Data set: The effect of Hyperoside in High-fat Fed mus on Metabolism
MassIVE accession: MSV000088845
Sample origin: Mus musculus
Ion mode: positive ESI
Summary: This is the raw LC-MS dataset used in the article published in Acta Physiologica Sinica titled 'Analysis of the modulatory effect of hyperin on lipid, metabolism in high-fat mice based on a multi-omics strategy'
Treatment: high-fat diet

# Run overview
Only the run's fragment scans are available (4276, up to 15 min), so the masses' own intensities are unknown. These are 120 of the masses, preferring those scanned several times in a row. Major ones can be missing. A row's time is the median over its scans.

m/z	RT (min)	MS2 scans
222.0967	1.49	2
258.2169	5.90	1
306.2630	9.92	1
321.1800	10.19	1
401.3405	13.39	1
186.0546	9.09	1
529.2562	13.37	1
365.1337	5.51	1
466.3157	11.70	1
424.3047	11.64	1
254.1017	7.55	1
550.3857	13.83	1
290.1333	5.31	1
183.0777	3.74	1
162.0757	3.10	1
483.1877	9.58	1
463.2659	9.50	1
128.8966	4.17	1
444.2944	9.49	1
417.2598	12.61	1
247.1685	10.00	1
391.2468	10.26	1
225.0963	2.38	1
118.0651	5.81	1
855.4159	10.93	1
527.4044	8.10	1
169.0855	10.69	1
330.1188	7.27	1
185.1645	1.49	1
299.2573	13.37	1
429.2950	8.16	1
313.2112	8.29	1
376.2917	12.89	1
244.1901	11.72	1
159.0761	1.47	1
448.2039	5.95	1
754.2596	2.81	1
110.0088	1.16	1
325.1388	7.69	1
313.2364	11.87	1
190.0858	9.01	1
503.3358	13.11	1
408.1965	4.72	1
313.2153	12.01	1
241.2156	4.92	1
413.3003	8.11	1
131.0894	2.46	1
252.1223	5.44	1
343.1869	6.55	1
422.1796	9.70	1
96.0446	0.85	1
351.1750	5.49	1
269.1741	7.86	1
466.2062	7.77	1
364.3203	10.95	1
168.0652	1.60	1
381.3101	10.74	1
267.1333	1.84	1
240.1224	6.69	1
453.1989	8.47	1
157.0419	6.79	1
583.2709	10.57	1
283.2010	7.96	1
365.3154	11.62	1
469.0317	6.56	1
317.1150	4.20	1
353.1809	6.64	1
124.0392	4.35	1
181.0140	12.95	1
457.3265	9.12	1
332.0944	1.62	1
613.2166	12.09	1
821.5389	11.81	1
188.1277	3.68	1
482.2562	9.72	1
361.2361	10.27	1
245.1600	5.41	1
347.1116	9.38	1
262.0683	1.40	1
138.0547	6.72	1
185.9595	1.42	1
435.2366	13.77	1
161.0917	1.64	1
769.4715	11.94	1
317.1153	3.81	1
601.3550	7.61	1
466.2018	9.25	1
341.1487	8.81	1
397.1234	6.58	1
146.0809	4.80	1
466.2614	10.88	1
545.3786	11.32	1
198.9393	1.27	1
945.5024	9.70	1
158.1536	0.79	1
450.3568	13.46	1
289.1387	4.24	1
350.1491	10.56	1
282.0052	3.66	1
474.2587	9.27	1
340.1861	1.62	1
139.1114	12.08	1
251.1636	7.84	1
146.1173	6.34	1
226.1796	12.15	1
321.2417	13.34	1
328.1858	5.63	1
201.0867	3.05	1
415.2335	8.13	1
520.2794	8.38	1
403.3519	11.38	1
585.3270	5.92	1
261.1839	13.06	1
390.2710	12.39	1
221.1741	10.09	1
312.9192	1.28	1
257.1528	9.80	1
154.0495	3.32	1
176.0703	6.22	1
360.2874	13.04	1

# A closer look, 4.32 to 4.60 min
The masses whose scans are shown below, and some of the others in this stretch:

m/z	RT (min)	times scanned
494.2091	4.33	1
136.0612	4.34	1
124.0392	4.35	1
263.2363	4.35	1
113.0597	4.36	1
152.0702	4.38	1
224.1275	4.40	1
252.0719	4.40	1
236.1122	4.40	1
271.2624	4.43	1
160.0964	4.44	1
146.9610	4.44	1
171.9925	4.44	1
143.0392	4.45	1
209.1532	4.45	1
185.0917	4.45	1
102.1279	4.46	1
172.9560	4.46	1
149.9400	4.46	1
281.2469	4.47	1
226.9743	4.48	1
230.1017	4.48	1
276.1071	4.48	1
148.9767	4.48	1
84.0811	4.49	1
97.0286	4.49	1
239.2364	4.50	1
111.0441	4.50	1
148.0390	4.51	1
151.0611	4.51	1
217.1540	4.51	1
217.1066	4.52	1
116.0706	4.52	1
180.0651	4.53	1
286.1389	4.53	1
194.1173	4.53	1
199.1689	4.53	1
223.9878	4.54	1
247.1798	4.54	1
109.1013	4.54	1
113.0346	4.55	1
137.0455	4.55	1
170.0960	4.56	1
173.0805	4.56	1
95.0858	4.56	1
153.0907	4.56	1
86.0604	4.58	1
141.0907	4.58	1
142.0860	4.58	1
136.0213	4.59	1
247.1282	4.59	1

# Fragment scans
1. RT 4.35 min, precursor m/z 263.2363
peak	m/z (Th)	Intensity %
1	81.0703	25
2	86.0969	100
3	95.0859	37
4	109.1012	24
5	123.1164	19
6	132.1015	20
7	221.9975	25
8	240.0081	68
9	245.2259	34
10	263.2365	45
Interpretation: Neutral losses: H2O to 245.2259. Fragments with one fitting formula: 123.1164 C9H15+, 109.1012 C8H13+, 95.0859 C7H11+, 81.0703 C6H9+. No formula scored well. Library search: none.

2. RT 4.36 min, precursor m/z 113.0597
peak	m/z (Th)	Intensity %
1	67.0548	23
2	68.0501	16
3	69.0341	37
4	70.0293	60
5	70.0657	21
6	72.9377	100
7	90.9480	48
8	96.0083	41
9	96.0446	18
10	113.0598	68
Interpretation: Neutral losses: CH2O2 to 67.0548. No formula scored well. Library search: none.

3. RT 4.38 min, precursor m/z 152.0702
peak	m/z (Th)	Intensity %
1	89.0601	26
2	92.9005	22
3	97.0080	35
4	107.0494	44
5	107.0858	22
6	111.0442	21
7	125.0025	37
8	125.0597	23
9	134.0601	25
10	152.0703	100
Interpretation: Ion formula C8H10NO2+; adduct and structure open.

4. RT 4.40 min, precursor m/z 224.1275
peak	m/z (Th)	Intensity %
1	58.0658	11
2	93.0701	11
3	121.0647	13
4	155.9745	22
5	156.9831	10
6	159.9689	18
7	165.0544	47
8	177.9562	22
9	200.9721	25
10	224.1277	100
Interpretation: Ion formula probably C12H18NO3+.

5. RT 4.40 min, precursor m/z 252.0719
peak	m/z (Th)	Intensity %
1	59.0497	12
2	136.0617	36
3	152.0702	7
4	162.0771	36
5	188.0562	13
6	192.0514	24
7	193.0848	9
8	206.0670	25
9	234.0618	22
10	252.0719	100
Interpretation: [M+H]+ of C9H9N5O4; best candidate, uncertain: 2-(9H-purin-6-ylamino)butanedioic acid, O=C(O)CC(Nc1ncnc2[nH]cnc12)C(=O)O. Likely class: Carboxylic acids and derivatives.
Ranked candidates for C9H9N5O4 [M+H]+:
- 2-(9H-purin-6-ylamino)butanedioic acid, O=C(O)CC(Nc1ncnc2[nH]cnc12)C(=O)O (0.53)
- other (0.47)
Fragment ions:
- 252.0719 C9H10N5O4+ precursor
- 234.0618 C9H8N5O3+ loss of H2O
- 206.0670 C8H8N5O2+ loss of CH2O2
- 192.0514 C7H6N5O2+ loss of C2H4O2
- 188.0562 C8H6N5O+ loss of CH2O2 + H2O
- 162.0771 C7H8N5+ loss of C2H2O4
- 136.0617 C5H6N5+
- 59.0497 C3H7O+

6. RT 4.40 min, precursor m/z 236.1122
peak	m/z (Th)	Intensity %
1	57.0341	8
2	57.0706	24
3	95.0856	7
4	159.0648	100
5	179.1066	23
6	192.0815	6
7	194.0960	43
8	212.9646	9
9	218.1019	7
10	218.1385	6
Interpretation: Ion formula C9H18NO6+; adduct and structure open.
Ranked candidates for C9H14O6 [M+NH4]+:
- triacetin, CC(=O)OCC(COC(C)=O)OC(C)=O (0.33)
- other (0.67)
Fragment ions:
- 218.1019 C9H16NO5+ loss of H2O
- 159.0648 C7H11O4+ loss of C2H7NO2
- 95.0856 C7H11+
- 57.0706 C4H9+
- 57.0341 C3H5O+

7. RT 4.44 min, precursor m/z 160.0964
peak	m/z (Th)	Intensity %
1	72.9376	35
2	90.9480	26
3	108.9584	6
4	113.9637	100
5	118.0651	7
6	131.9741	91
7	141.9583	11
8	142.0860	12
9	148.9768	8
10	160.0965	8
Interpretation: Ion formula probably C7H14NO3+. The call may need more than this one scan. Some main peaks are unassigned, so the spectrum may be mixed.

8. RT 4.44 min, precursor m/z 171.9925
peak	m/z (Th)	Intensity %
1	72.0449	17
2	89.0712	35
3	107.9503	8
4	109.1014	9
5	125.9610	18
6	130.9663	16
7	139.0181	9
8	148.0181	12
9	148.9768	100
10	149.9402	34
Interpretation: No formula scored well. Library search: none.

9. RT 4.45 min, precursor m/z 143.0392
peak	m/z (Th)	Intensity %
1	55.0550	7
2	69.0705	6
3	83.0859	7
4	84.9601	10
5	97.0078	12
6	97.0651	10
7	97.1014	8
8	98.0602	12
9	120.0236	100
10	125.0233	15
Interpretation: Fragments with one fitting formula: 98.0602 C5H8NO+, 97.0651 C6H9O+. No formula scored well. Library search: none.

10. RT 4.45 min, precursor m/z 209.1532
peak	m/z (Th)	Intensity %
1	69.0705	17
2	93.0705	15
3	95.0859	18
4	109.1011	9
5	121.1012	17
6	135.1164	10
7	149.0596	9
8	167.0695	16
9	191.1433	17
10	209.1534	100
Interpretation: Ion formula C13H21O2+; adduct and structure open.
Fragment ions:
- 209.1534 C13H21O2+ precursor
- 191.1433 C13H19O+ loss of H2O
- 135.1164 C10H15+ loss of C3H6O2
- 121.1012 C9H13+ loss of C4H8O2
- 109.1011 C8H13+
- 95.0859 C7H11+
- 93.0705 C7H9+
- 69.0705 C5H9+

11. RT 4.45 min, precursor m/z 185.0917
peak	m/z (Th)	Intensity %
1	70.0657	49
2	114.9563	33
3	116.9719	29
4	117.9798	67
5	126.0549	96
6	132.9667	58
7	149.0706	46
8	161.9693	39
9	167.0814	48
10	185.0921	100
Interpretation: Ion formula C8H13N2O3+; adduct and structure open.
Fragment ions:
- 185.0921 C8H13N2O3+ precursor
- 167.0814 C8H11N2O2+ loss of H2O
- 149.0706 C8H9N2O+ loss of 2 H2O
- 126.0549 C6H8NO2+ loss of C2H5NO
- 70.0657 C4H8N+

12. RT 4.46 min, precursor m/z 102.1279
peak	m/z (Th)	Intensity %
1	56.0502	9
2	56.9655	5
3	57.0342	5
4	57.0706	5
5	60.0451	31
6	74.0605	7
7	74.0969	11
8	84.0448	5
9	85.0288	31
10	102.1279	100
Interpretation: Likely formula C6H15N ([M+H]+, ion C6H16N+).

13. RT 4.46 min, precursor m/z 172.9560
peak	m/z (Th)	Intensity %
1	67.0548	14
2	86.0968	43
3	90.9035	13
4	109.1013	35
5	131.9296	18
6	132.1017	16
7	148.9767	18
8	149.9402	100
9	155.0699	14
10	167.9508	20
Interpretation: Likely iron adduct ion: FeC4H6N2Cl+.

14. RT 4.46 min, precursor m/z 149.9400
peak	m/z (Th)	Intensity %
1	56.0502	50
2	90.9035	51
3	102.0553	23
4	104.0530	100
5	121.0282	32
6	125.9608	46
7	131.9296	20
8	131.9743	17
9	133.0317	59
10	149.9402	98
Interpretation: Neutral losses: H2O to 131.9296. No formula scored well. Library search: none.

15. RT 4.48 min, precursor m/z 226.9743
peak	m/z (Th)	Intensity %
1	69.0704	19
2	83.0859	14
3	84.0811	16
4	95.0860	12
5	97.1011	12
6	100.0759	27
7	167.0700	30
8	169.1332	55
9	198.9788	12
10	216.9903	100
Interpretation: Neutral losses: CO to 198.9788. No formula scored well. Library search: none.

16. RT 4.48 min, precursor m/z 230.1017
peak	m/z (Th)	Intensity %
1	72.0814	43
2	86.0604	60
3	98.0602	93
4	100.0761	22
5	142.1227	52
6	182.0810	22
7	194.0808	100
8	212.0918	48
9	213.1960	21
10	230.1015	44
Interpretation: Ion formula C10H16NO5+; adduct and structure open.
Fragment ions:
- 230.1015 C10H16NO5+ precursor
- 212.0918 C10H14NO4+ loss of H2O
- 194.0808 C10H12NO3+ loss of 2 H2O
- 182.0810 C9H12NO3+ loss of CH4O2
- 142.1227 C8H16NO+ loss of C2O4
- 100.0761 C5H10NO+
- 98.0602 C5H8NO+
- 86.0604 C4H8NO+
- 72.0814 C4H10N+

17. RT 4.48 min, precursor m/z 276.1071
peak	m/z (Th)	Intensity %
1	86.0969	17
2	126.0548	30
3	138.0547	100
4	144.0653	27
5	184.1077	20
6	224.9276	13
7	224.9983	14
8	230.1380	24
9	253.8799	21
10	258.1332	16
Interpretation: Ion formula C11H18NO7+; adduct and structure open.
Fragment ions:
- 144.0653 C6H10NO3+
- 138.0547 C7H8NO2+
- 126.0548 C6H8NO2+
- 86.0969 C5H12N+

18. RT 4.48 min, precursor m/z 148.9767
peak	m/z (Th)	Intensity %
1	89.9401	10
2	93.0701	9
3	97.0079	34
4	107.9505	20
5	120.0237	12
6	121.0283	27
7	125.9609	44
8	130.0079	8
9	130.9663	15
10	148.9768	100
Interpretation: Likely iron adduct ion: FeC2H7NO3+.

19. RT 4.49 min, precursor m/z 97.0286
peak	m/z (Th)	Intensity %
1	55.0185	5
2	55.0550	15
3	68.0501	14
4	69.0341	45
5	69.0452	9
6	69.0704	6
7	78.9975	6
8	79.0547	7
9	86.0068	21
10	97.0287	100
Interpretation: Likely formula C5H4O2 ([M+H]+, ion C5H5O2+).

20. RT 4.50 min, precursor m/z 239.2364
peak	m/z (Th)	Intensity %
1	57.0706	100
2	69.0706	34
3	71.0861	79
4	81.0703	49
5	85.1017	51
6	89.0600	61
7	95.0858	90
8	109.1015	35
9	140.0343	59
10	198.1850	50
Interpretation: Fragments with one fitting formula: 109.1015 C8H13+, 95.0858 C7H11+, 85.1017 C6H13+, 81.0703 C6H9+. No formula scored well. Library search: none.

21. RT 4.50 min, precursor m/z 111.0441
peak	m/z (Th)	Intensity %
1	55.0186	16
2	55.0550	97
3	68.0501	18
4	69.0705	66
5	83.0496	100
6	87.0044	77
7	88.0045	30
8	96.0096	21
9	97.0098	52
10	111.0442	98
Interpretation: Ion formula C6H7O2+; adduct and structure open.

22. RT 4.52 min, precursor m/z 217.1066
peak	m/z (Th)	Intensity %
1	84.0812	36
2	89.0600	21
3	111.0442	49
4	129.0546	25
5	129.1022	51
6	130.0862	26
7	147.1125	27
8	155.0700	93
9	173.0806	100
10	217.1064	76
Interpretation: Fragments with one fitting formula: 173.0806 C8H13O4+, 155.0700 C8H11O3+, 147.1125 C6H15N2O2+, 129.0546 C6H9O3+, 111.0442 C6H7O2+, 89.0600 C4H9O2+, 84.0812 C5H10N+. Commonly read as 89.0600 (polyethylene glycol unit), 84.0812 (lysine or pipecolate immonium), though other structures fit. No formula scored well. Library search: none.

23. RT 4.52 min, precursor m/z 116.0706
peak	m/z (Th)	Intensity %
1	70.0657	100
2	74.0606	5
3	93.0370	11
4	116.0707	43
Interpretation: [M+H]+ of C5H9NO2, probably Proline, O=C(O)C1CCCN1. Likely class: Carboxylic acids and derivatives.
Ranked candidates for C5H9NO2 [M+H]+:
- Proline, O=C(O)C1CCCN1 (0.88)
- other (0.12)
Fragment ions:
- 116.0707 C5H10NO2+ precursor
- 74.0606 C3H8NO+ loss of C2H2O
- 70.0657 C4H8N+ pyrrolinium (proline/pyrrolidine immonium)

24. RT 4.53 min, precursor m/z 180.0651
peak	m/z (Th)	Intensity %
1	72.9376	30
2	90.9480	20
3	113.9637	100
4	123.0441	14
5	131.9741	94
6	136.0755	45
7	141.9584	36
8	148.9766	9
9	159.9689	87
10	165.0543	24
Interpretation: Likely inorganic or metal-containing ion.

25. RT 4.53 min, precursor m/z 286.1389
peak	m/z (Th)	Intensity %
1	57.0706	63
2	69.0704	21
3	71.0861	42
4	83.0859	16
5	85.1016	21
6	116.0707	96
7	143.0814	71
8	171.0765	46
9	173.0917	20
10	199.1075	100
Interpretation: Likely formula C12H19N3O5 ([M+H]+, ion C12H20N3O5+).
Ranked candidates:
- CC=C(NC(=O)C(N)CO)C(=O)N1CCCC1C(=O)O as [M+H]+ (in silico) (0.06)
- Ser-Thr-Pro, CC(O)C(NC(=O)C(N)CO)C(=O)N1CCCC1C(=O)O as [M+H-H2O]+ (0.06)
- other (0.88)
Fragment ions:
- 199.1075 C9H15N2O3+ loss of C3H5NO2
- 173.0917 C7H13N2O3+
- 171.0765 C7H11N2O3+
- 143.0814 C6H11N2O2+
- 116.0707 C5H10NO2+
- 85.1016 C6H13+
- 83.0859 C6H11+
- 71.0861 C5H11+
- 69.0704 C5H9+
- 57.0706 C4H9+

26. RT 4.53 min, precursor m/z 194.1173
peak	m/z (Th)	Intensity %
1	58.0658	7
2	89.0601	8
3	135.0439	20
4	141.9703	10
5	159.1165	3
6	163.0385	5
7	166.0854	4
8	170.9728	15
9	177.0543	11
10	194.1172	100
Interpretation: Likely formula C11H15NO2 ([M+H]+, ion C11H16NO2+).

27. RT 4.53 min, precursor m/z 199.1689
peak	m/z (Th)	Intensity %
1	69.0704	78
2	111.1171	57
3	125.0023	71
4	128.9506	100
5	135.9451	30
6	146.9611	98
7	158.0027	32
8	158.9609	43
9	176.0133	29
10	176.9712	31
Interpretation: Likely formula C12H22O2 ([M+H]+, ion C12H23O2+).

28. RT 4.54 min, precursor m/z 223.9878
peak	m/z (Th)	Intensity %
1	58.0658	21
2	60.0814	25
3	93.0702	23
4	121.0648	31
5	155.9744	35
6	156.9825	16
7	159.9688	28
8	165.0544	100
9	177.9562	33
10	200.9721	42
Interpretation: No formula scored well. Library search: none.

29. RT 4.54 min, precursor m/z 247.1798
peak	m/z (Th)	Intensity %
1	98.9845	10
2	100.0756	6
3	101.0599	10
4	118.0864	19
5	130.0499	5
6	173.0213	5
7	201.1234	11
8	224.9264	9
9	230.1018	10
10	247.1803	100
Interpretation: Fragments with one fitting formula: 100.0756 C5H10NO+. No formula scored well. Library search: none.

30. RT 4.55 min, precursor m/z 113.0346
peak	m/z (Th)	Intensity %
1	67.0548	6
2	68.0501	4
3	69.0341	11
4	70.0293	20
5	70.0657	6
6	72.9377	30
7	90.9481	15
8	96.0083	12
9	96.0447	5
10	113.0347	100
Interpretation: Likely formula C4H4N2O2 ([M+H]+, ion C4H5N2O2+).

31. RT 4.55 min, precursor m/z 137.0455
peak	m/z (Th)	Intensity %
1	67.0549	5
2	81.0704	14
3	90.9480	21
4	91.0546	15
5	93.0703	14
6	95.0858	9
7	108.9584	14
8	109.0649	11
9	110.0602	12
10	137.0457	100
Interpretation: Ion formula probably C5H5N4O+. The call may need more than this one scan.

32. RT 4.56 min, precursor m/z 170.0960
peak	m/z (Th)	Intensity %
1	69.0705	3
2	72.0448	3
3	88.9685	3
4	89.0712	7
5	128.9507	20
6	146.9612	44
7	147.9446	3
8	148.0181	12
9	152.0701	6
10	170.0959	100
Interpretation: Ion formula probably C12H12N+.

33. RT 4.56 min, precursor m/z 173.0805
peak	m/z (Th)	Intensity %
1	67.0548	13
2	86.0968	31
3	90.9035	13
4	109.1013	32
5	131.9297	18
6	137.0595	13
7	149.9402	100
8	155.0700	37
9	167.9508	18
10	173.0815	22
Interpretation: Neutral losses: H2O to 155.0700, 2 H2O to 137.0595. Fragments with one fitting formula: 155.0700 C8H11O3+. No formula scored well. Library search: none.

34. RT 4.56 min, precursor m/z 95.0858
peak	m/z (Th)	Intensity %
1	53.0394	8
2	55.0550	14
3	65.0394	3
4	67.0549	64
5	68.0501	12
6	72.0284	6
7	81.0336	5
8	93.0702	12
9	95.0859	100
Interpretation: Neutral losses: C2H4 to 67.0549, C3H6 to 53.0394. Fragments with one fitting formula: 93.0702 C7H9+. No formula scored well. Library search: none.

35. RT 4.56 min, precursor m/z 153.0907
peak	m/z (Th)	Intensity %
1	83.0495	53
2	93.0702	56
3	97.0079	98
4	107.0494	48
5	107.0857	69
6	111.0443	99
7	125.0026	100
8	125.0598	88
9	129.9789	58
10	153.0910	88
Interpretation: Ion formula C9H13O2+; adduct and structure open.
Fragment ions:
- 153.0910 C9H13O2+ precursor
- 125.0598 C7H9O2+ loss of C2H4
- 111.0443 C6H7O2+ loss of C3H6
- 107.0857 C8H11+ loss of CH2O2
- 107.0494 C7H7O+ loss of C2H6O
- 93.0702 C7H9+ loss of C2H4O2
- 83.0495 C5H7O+ loss of C4H6O

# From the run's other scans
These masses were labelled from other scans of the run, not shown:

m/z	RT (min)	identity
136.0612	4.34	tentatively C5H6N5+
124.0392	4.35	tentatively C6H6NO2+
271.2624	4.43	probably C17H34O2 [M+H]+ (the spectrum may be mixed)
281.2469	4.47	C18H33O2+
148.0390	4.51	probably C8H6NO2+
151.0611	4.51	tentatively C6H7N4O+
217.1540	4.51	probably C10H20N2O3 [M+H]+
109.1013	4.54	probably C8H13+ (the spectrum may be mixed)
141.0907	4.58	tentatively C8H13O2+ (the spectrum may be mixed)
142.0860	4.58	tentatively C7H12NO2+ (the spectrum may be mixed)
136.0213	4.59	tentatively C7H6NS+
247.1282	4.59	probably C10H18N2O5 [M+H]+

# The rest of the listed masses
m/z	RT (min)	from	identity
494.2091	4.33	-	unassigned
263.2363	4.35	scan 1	unassigned
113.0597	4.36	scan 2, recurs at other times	unassigned (perhaps background, or a peak's tail)
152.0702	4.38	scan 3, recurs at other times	probably C8H10NO2+ (perhaps background, or a peak's tail)
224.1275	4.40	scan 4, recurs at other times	tentatively C12H18NO3+ (perhaps background, or a peak's tail)
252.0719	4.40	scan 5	tentatively 2-(9H-purin-6-ylamino)butanedioic acid, C9H9N5O4 [M+H]+
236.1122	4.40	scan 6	C9H18NO6+
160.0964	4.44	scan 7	tentatively C7H14NO3+ (the spectrum may be mixed)
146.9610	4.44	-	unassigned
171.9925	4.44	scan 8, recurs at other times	unassigned (perhaps background, or a peak's tail)
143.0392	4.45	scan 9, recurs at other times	unassigned (perhaps background, or a peak's tail)
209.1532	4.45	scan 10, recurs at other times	C13H21O2+ (perhaps background, or a peak's tail)
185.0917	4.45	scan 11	C8H13N2O3+
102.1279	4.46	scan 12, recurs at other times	probably C6H15N [M+H]+ (perhaps background, or a peak's tail)
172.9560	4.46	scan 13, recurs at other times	probably an iron adduct ion (perhaps background, or a peak's tail)
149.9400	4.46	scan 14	unassigned
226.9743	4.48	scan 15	unassigned
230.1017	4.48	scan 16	C10H16NO5+
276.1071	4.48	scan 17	C11H18NO7+
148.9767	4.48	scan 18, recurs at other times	probably an iron adduct ion (perhaps background, or a peak's tail)
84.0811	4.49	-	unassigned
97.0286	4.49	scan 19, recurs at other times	probably C5H4O2 [M+H]+ (perhaps background, or a peak's tail)
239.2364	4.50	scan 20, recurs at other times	unassigned (perhaps background, or a peak's tail)
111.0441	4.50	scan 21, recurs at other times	probably C6H7O2+ (perhaps background, or a peak's tail)
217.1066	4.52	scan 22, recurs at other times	unassigned (perhaps background, or a peak's tail)
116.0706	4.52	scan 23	likely Proline, C5H9NO2 [M+H]+
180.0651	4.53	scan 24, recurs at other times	probably an inorganic or metal-containing ion (perhaps background, or a peak's tail)
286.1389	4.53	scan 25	probably C12H19N3O5 [M+H]+
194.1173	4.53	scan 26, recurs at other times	probably C11H15NO2 [M+H]+ (perhaps background, or a peak's tail)
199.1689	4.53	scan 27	probably C12H22O2 [M+H]+
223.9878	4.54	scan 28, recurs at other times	unassigned (perhaps background, or a peak's tail)
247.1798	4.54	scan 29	unassigned
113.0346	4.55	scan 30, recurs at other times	probably C4H4N2O2 [M+H]+ (perhaps background, or a peak's tail)
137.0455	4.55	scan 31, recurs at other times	tentatively C5H5N4O+ (perhaps background, or a peak's tail)
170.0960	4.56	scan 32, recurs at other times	tentatively C12H12N+ (perhaps background, or a peak's tail)
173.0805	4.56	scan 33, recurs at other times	unassigned (perhaps background, or a peak's tail)
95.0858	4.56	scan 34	unassigned
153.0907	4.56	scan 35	C9H13O2+
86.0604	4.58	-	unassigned